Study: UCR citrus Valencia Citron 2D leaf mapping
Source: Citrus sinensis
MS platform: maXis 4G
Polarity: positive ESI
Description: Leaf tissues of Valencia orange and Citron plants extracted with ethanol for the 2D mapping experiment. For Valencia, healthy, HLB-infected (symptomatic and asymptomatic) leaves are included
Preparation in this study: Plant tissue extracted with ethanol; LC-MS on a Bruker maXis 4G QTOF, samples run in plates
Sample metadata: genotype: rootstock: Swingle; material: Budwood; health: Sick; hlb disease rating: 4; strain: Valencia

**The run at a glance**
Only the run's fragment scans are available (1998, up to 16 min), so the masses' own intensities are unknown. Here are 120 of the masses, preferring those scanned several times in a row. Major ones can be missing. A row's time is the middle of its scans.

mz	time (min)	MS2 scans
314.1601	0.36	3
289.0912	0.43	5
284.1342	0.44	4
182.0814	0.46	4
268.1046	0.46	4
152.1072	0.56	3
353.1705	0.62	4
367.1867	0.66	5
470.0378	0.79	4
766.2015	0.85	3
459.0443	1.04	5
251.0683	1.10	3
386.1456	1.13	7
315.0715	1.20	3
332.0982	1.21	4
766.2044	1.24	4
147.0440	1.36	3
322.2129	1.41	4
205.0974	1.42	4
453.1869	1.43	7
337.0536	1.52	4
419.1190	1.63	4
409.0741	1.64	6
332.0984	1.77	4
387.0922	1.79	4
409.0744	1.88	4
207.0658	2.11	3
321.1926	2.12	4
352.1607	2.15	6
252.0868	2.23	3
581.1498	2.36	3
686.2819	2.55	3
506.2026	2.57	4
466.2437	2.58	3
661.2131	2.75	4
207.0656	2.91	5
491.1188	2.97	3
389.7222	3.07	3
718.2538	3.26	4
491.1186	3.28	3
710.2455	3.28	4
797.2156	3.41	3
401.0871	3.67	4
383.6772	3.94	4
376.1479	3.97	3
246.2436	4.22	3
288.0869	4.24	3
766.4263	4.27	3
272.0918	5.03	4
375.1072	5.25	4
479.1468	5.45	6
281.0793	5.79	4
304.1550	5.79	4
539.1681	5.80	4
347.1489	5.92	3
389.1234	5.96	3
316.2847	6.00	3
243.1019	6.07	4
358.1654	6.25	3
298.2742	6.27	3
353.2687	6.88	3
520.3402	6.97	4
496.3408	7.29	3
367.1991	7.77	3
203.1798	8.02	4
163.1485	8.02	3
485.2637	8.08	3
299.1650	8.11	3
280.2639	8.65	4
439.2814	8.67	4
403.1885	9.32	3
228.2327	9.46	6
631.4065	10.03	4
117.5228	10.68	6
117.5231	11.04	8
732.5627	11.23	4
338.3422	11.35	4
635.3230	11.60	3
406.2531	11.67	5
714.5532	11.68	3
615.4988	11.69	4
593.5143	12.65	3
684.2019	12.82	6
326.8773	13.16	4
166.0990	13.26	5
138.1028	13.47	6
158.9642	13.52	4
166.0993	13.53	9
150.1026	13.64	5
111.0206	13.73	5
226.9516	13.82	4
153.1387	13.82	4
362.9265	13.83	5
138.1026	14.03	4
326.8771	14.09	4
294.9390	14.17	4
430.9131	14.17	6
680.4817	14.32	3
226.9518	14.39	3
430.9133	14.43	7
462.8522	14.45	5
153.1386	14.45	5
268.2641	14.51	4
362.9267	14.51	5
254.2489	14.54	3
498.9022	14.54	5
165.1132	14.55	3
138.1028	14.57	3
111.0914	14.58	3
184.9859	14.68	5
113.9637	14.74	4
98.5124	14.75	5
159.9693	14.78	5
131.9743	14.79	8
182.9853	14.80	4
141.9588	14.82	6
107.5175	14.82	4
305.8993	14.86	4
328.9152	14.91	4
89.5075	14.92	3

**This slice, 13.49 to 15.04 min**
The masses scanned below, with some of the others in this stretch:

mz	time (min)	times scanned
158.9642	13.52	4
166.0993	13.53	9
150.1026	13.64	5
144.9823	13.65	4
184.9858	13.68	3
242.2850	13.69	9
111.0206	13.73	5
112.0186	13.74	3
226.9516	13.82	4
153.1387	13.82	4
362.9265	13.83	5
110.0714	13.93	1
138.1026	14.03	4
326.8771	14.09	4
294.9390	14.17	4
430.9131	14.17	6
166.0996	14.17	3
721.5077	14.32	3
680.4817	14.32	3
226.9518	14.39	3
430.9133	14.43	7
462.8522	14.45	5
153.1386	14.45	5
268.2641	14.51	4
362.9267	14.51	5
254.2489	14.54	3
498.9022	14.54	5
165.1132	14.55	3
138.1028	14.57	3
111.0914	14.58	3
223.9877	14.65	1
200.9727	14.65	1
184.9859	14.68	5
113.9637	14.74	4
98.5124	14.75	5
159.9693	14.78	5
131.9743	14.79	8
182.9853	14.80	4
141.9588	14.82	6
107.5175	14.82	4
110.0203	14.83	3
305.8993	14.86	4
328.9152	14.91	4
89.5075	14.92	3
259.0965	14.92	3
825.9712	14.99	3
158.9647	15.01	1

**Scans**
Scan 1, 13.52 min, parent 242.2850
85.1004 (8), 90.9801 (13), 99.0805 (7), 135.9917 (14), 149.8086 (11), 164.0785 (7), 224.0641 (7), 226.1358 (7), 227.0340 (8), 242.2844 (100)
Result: Tentative composition C16H36N+.

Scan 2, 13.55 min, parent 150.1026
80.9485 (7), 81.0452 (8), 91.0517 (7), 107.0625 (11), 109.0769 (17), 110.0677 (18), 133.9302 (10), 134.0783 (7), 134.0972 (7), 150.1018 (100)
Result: Tentative composition C8H12N3+.

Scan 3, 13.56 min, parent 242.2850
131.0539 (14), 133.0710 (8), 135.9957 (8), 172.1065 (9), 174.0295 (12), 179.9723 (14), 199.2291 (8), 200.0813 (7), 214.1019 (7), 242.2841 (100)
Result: Tentative composition C16H36N+.

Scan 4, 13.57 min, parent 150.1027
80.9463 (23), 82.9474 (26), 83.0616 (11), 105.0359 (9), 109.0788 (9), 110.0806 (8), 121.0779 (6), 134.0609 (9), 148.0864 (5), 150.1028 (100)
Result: Tentative composition C8H12N3+. A better scan would help confirm this.

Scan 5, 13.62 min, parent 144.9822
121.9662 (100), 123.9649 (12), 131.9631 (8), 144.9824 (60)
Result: Reads as inorganic or metal-containing ion. Estimated probability 0.80.

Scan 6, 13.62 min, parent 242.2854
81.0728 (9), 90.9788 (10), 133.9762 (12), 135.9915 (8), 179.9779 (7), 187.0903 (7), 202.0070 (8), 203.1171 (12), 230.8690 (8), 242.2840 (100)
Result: Tentative composition C16H36N+. A better scan would help confirm this.

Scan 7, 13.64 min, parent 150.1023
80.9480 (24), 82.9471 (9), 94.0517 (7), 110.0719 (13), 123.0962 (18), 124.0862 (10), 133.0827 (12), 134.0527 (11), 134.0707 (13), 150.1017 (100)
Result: Tentative composition C8H12N3+. A better scan would help confirm this.

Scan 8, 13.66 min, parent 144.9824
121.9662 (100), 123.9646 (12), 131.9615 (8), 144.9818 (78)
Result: Reads as inorganic or metal-containing ion. Estimated probability 0.80.

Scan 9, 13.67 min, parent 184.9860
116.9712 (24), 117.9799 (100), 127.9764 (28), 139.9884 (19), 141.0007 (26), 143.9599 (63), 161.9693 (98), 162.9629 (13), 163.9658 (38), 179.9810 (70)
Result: Reads as inorganic or metal-containing ion. Estimated probability 0.80.

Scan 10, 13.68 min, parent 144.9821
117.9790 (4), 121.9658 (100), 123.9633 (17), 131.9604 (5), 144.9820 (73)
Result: Reads as inorganic or metal-containing ion. Estimated probability 0.80.

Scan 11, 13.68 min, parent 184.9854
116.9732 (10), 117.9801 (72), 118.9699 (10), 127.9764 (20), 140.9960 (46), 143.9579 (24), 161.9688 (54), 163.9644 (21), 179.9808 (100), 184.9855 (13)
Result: Reads as inorganic or metal-containing ion. Estimated probability 0.80.

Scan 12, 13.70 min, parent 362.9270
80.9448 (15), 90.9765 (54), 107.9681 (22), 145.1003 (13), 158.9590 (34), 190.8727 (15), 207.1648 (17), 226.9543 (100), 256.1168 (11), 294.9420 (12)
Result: Reads as salt cluster ion. Estimated probability 0.65.

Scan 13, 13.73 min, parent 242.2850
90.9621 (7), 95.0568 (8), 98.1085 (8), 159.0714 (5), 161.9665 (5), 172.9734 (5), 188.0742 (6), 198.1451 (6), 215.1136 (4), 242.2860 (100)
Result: Tentative composition C16H36N+.

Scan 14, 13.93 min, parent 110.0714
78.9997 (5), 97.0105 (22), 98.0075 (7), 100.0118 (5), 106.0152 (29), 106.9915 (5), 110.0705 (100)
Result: C5H8N3+; most likely C5H7N3 as [M+H]+. No structure assigned.

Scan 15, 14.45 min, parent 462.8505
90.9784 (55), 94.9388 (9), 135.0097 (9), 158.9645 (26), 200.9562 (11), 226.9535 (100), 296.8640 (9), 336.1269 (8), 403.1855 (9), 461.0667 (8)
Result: Reads as inorganic or metal-containing ion. Estimated probability 0.65.

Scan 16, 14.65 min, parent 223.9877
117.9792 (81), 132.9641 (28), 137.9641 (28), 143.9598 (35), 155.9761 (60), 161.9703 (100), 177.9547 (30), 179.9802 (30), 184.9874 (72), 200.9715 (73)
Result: Reads as inorganic or metal-containing ion. Estimated probability 0.80.

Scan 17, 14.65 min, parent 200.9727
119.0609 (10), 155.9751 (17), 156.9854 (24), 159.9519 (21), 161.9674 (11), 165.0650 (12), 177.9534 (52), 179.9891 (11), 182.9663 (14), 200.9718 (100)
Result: Reads as inorganic or metal-containing ion. Estimated probability 0.65.

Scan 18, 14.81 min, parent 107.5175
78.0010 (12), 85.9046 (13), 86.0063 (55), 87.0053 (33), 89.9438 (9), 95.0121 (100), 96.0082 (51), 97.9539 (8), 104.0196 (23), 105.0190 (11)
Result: Formula: undetermined. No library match.

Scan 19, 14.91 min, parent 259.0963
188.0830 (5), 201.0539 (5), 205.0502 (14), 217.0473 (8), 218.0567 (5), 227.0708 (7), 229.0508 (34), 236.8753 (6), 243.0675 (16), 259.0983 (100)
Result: Ion formula C15H15O4+; adduct and structure open. Estimated probability 0.99.
Ranked candidates for C15H14O4 [M+H]+:
  Xanthoxyletin, COc1c2c(cc3oc(=O)ccc13)OC(C)(C)C=C2: 0.15
  Luvangetin, COc1c2c(cc3ccc(=O)oc13)C=CC(C)(C)O2: 0.07
  Alloxanthoxyletin, COc1cc2oc(=O)ccc2c2c1C=CC(C)(C)O2: 0.06
  not listed: 0.72
Annotated peaks:
  259.0983 = C15H15O4+ (precursor)
  229.0508 = C13H9O4+ loss of C2H6
  227.0708 = C14H11O3+ loss of CH4O
  218.0567 = C12H10O4+•
  205.0502 = C11H9O4+ loss of C4H6
  201.0539 = C12H9O3+ loss of C3H6O
  188.0830 = C12H12O2+•

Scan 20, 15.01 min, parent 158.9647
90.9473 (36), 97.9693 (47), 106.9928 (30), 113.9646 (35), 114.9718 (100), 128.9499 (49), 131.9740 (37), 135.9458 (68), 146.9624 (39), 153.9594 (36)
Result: Reads as salt cluster ion. Estimated probability 0.80.

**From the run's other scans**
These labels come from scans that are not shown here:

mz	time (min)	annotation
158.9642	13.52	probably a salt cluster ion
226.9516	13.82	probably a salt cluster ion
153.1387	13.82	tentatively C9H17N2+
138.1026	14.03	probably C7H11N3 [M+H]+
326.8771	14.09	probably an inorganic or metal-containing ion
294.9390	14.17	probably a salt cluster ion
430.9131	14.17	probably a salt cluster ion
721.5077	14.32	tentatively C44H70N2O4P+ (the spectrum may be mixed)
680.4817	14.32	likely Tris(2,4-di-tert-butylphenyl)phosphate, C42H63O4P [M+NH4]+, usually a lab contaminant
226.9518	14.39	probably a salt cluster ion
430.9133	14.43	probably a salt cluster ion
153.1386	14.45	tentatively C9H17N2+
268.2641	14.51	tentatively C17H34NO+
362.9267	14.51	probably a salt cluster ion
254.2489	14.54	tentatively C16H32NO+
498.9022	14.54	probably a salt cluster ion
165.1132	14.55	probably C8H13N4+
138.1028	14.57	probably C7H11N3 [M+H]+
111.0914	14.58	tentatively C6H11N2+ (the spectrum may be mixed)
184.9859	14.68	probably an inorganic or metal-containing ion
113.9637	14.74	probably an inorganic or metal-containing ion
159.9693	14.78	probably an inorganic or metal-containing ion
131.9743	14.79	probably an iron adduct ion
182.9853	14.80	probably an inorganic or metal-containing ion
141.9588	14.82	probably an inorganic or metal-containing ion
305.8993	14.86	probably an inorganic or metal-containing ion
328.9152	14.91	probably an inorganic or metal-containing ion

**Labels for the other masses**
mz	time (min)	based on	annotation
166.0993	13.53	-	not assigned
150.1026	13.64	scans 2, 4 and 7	tentatively C8H12N3+
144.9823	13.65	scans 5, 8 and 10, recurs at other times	probably an inorganic or metal-containing ion (perhaps background, or a peak's tail)
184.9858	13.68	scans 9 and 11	probably an inorganic or metal-containing ion
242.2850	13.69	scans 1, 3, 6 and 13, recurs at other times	tentatively C16H36N+ (perhaps background, or a peak's tail)
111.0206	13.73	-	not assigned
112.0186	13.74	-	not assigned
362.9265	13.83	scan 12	probably a salt cluster ion
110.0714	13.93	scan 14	probably C5H7N3 [M+H]+
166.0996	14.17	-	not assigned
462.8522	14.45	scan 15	probably an inorganic or metal-containing ion
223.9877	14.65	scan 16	probably an inorganic or metal-containing ion
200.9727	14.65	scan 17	probably an inorganic or metal-containing ion
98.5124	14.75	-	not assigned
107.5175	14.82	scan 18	not assigned
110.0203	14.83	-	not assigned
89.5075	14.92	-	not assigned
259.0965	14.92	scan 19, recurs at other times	C15H15O4+ (perhaps background, or a peak's tail)
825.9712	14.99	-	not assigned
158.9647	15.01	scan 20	probably a salt cluster ion